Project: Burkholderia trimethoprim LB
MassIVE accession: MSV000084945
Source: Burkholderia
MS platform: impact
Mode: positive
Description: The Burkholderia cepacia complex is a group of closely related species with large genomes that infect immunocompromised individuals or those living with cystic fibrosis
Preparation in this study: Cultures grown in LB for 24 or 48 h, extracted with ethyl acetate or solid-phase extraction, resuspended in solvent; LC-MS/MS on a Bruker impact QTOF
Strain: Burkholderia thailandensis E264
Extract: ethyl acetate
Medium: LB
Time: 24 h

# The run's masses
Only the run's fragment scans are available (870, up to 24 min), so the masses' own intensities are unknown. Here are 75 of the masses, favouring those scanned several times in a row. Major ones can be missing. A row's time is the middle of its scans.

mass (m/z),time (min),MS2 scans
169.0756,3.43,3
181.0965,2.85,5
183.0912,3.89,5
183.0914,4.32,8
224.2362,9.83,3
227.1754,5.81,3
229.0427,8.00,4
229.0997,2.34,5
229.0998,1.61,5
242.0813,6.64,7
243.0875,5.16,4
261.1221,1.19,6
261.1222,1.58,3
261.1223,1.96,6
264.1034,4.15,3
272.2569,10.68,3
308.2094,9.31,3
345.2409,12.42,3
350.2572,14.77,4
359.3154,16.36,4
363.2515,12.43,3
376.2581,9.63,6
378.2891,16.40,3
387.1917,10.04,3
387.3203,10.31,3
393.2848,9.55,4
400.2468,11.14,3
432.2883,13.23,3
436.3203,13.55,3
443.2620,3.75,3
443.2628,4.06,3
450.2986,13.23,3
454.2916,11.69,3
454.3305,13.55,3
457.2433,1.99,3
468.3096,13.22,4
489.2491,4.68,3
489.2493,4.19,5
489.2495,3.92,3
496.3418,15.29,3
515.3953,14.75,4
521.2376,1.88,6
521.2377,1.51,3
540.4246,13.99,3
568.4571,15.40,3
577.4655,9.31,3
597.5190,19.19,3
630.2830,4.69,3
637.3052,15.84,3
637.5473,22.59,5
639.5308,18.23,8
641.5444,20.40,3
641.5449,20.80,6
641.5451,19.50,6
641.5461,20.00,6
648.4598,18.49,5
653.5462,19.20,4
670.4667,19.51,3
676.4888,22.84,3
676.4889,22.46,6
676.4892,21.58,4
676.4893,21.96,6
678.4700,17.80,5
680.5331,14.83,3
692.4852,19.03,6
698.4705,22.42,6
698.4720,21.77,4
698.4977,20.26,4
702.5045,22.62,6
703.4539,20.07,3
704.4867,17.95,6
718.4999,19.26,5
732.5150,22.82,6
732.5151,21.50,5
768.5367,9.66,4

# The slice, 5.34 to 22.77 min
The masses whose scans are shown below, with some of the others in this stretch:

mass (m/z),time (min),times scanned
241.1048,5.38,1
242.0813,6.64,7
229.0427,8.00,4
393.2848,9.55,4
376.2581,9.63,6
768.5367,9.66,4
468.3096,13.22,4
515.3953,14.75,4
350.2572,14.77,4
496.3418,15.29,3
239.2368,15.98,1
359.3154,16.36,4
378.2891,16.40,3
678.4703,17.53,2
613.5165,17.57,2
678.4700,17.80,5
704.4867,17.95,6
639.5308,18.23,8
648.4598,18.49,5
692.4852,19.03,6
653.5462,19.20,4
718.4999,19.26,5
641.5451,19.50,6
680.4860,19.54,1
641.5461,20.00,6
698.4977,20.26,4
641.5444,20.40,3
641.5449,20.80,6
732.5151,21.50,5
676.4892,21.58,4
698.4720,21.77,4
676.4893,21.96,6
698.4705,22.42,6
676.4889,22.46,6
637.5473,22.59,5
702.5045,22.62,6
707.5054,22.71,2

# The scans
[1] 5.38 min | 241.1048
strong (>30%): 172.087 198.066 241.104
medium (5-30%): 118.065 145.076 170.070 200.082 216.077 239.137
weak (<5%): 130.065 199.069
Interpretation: Small ions: 130.065 C9H8N+, 118.065 C8H8N+. No confident formula. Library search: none.

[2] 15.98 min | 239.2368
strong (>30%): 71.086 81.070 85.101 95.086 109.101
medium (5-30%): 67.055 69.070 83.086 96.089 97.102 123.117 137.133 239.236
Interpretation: Best ion formula, uncertain: C16H31O+. May be an in-source fragment. Estimated probability 0.59.
Fragment ions: 239.236: C16H31O+ (precursor); 137.133: C10H17+ (loss of C6H14O); 123.117: C9H15+ (loss of C7H16O); 109.101: C8H13+ (loss of C8H18O); 97.102: C7H13+ (loss of C9H18O); 95.086: C7H11+ (loss of C9H20O); 85.101: C6H13+ (loss of C10H18O); 83.086: C6H11+ (loss of C10H20O); 81.070: C6H9+ (loss of C10H22O); 71.086: C5H11+ (loss of C11H20O); 69.070: C5H9+ (loss of C11H22O); 67.055: C5H7+ (loss of C11H24O)

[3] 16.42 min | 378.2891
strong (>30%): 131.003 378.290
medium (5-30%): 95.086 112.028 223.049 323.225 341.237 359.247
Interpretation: Ion formula C23H41NOP+; adduct and structure open. May be an in-source fragment. Some main peaks are unassigned, so the spectrum may be mixed.

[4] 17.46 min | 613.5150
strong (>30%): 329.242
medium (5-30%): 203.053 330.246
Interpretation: Best ion formula, uncertain: C35H69N2O6+. A better scan would help confirm this. Estimated probability 0.86.
Fragment ions: 329.242: C17H33N2O4+

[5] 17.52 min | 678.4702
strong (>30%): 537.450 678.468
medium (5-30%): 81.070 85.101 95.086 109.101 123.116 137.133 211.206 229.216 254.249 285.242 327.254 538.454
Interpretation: Tentatively CCCCCCCCCCCCCC(=O)NCCOP(=O)(O)OCC(COC(=O)CCCCCCC)OC(=O)CCCCCCC or a related isomer (C35H68NO9P, [M+H]+). Estimated probability 0.51. Class: Glycerophospholipids.
Fragment ions: 678.468: C35H69NO9P+ (precursor); 537.450: C33H61O5+ (loss of C2H8NO4P); 327.254: C19H35O4+; 285.242: C17H33O3+; 254.249: C16H32NO+; 229.216: C14H29O2+; 211.206: C14H27O+; 137.133: C10H17+; 123.116: C9H15+; 109.101: C8H13+; 95.086: C7H11+; 85.101: C6H13+; 81.070: C6H9+

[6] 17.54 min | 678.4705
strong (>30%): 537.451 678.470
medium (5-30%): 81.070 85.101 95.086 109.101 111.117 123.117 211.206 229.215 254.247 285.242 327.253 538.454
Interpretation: Tentatively CCCCCCCCCCCCCC(=O)NCCOP(=O)(O)OCC(COC(=O)CCCCCCC)OC(=O)CCCCCCC or a related isomer (C35H68NO9P, [M+H]+). Estimated probability 0.51.
Fragment ions: 678.470: C35H69NO9P+ (precursor); 537.451: C33H61O5+ (loss of C2H8NO4P); 327.253: C19H35O4+; 285.242: C17H33O3+; 254.247: C16H32NO+; 229.215: C14H29O2+; 211.206: C14H27O+; 123.117: C9H15+; 111.117: C8H15+; 109.101: C8H13+; 95.086: C7H11+; 85.101: C6H13+; 81.070: C6H9+

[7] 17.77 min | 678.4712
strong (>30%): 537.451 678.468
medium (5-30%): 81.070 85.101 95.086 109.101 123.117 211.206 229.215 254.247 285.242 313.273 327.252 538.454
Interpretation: Tentatively CCCCCCCCCCCCCC(=O)NCCOP(=O)(O)OCC(COC(=O)CCCCCCC)OC(=O)CCCCCCC or a related isomer (C35H68NO9P, [M+H]+). Estimated probability 0.51.
Fragment ions: 678.468: C35H69NO9P+ (precursor); 537.451: C33H61O5+ (loss of C2H8NO4P); 327.252: C19H35O4+; 313.273: C19H37O3+; 285.242: C17H33O3+; 254.247: C16H32NO+; 229.215: C14H29O2+; 211.206: C14H27O+; 123.117: C9H15+; 109.101: C8H13+; 95.086: C7H11+; 85.101: C6H13+; 81.070: C6H9+

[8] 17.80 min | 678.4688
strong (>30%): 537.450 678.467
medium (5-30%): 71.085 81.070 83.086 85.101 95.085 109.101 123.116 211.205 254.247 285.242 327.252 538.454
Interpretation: Tentatively CCCCCCCCCCCCCC(=O)NCCOP(=O)(O)OCC(COC(=O)CCCCCCC)OC(=O)CCCCCCC or a related isomer (C35H68NO9P, [M+H]+). Estimated probability 0.51. Class: Glycerophospholipids.
Fragment ions: 678.467: C35H69NO9P+ (precursor); 537.450: C33H61O5+ (loss of C2H8NO4P); 327.252: C19H35O4+; 285.242: C17H33O3+; 254.247: C16H32NO+; 211.205: C14H27O+; 123.116: C9H15+; 109.101: C8H13+; 95.085: C7H11+; 85.101: C6H13+; 83.086: C6H11+; 81.070: C6H9+; 71.085: C5H11+

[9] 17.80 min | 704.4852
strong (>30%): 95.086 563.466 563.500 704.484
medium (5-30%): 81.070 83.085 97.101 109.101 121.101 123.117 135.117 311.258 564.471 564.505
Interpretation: Ion C37H71NO9P+, likely [M+H]+ of C37H70NO9P; structure open. Estimated probability 0.80. Class: Glycerophospholipids.
Fragment ions: 704.484: C37H71NO9P+ (precursor); 563.500: C36H67O4+ (loss of CH4NO5P); 563.466: C35H63O5+ (loss of C2H8NO4P); 311.258: C19H35O3+; 135.117: C10H15+; 123.117: C9H15+; 121.101: C9H13+; 109.101: C8H13+; 97.101: C7H13+; 95.086: C7H11+; 83.085: C6H11+; 81.070: C6H9+

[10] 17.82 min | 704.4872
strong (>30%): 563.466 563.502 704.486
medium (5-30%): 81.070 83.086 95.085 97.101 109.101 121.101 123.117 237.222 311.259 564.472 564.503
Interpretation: Ion C37H71NO9P+, likely [M+H]+ of C37H70NO9P; structure open. Estimated probability 0.80.
Fragment ions: 704.486: C37H71NO9P+ (precursor); 563.502: C36H67O4+ (loss of CH4NO5P); 563.466: C35H63O5+ (loss of C2H8NO4P); 311.259: C19H35O3+; 237.222: C16H29O+; 123.117: C9H15+; 121.101: C9H13+; 109.101: C8H13+; 97.101: C7H13+; 95.085: C7H11+; 83.086: C6H11+; 81.070: C6H9+

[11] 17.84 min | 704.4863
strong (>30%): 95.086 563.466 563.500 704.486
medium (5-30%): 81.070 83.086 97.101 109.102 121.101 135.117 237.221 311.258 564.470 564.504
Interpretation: Ion C37H71NO9P+, likely [M+H]+ of C37H70NO9P; structure open. Estimated probability 0.80.
Fragment ions: 704.486: C37H71NO9P+ (precursor); 563.500: C36H67O4+ (loss of CH4NO5P); 563.466: C35H63O5+ (loss of C2H8NO4P); 311.258: C19H35O3+; 237.221: C16H29O+; 135.117: C10H15+; 121.101: C9H13+; 109.102: C8H13+; 97.101: C7H13+; 95.086: C7H11+; 83.086: C6H11+; 81.070: C6H9+

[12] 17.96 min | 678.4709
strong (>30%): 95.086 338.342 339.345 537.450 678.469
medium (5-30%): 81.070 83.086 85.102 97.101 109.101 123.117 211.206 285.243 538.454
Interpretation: Ion C35H69NO9P+, likely [M+H]+ of C35H68NO9P; structure open. A better scan would help confirm this. Estimated probability 0.73.
Fragment ions: 678.469: C35H69NO9P+ (precursor); 537.450: C33H61O5+ (loss of C2H8NO4P); 338.342: C22H44NO+; 285.243: C17H33O3+; 211.206: C14H27O+; 123.117: C9H15+; 109.101: C8H13+; 97.101: C7H13+; 95.086: C7H11+; 85.102: C6H13+; 83.086: C6H11+; 81.070: C6H9+

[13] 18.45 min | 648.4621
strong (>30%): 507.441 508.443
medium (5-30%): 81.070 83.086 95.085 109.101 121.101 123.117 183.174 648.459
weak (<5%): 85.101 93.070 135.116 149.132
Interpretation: Ion C34H67NO8P+, likely [M+H]+ of C34H66NO8P; structure open. Estimated probability 0.96.
Fragment ions: 648.459: C34H67NO8P+ (precursor); 507.441: C32H59O4+ (loss of C2H8NO4P); 183.174: C12H23O+; 149.132: C11H17+; 135.116: C10H15+; 123.117: C9H15+; 121.101: C9H13+; 109.101: C8H13+; 95.085: C7H11+; 93.070: C7H9+; 85.101: C6H13+; 83.086: C6H11+; 81.070: C6H9+

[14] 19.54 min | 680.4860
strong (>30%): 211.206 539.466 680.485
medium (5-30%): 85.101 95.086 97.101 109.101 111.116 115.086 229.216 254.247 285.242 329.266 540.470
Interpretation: A weak lead: PE 30:0;O, C35H70NO9P, [M+H]+. Estimated probability 0.94.
Fragment ions: 680.485: C35H71NO9P+ (precursor); 539.466: C33H63O5+ (loss of C2H8NO4P); 329.266: C19H37O4+; 285.242: C17H33O3+; 254.247: C16H32NO+; 229.216: C14H29O2+; 211.206: C14H27O+; 111.116: C8H15+; 109.101: C8H13+; 97.101: C7H13+; 95.086: C7H11+; 85.101: C6H13+

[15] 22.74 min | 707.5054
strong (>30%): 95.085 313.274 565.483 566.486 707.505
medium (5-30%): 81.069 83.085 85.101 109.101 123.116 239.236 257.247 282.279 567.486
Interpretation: Small ions: 123.116 C9H15+, 109.101 C8H13+, 95.085 C7H11+, 85.101 C6H13+, 83.085 C6H11+. No confident formula. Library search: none.

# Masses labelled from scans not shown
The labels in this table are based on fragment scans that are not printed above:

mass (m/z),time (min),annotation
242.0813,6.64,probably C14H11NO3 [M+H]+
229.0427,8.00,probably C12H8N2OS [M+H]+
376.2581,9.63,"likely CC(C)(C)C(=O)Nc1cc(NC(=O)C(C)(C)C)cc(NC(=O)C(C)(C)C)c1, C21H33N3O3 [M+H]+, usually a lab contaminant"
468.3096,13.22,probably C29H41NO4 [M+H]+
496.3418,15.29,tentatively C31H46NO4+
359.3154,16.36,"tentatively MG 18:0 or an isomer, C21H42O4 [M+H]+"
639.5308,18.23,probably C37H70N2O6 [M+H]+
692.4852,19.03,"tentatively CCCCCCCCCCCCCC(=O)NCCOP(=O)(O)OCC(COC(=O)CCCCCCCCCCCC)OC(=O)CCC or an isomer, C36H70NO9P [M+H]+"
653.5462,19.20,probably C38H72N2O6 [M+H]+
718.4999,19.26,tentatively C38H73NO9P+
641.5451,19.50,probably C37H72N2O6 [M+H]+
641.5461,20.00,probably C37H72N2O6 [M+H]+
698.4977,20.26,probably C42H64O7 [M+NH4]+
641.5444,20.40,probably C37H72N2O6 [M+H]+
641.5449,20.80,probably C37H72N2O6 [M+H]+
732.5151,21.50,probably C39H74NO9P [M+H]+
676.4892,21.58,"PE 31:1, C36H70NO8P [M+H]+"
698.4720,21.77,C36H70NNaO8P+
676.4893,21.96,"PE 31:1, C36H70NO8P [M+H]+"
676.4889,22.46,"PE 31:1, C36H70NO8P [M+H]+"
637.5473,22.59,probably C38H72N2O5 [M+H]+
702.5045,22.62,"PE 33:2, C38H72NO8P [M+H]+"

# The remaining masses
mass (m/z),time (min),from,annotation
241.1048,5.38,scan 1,not assigned
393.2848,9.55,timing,"probably [M+NH4]+ of the molecule that gives 376.2581 (C21H33N3O3), usually a lab contaminant"
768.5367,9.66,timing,"probably [2M+NH4]+ of the molecule that gives 376.2581 (C21H33N3O3), usually a lab contaminant"
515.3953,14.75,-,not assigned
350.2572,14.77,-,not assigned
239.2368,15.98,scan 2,tentatively C16H31O+
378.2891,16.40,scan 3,probably C23H41NOP+ (the spectrum may be mixed)
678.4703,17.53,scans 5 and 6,"tentatively CCCCCCCCCCCCCC(=O)NCCOP(=O)(O)OCC(COC(=O)CCCCCCC)OC(=O)CCCCCCC or an isomer, C35H68NO9P [M+H]+"
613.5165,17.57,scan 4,tentatively C35H69N2O6+
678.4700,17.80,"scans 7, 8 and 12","tentatively CCCCCCCCCCCCCC(=O)NCCOP(=O)(O)OCC(COC(=O)CCCCCCC)OC(=O)CCCCCCC or an isomer, C35H68NO9P [M+H]+"
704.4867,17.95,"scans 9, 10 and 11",probably C37H70NO9P [M+H]+
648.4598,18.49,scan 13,probably C34H66NO8P [M+H]+
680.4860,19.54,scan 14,"tentatively PE 30:0;O, C35H70NO9P [M+H]+"
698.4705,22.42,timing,probably [M+Na]+ of the molecule that gives 676.4889 (PE 31:1)
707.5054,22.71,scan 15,not assigned

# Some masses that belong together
- At 9.63 min, 3 masses probably come from one molecule, likely CC(C)(C)C(=O)Nc1cc(NC(=O)C(C)(C)C)cc(NC(=O)C(C)(C)C)c1 (C21H33N3O3), usually a lab contaminant: 376.2581 [M+H]+, 393.2848 [M+NH4]+ and 768.5367 [2M+NH4]+.
- At 22.46 min, 2 masses probably come from one molecule, PE 31:1 (C36H70NO8P): 676.4889 [M+H]+ and 698.4705 [M+Na]+.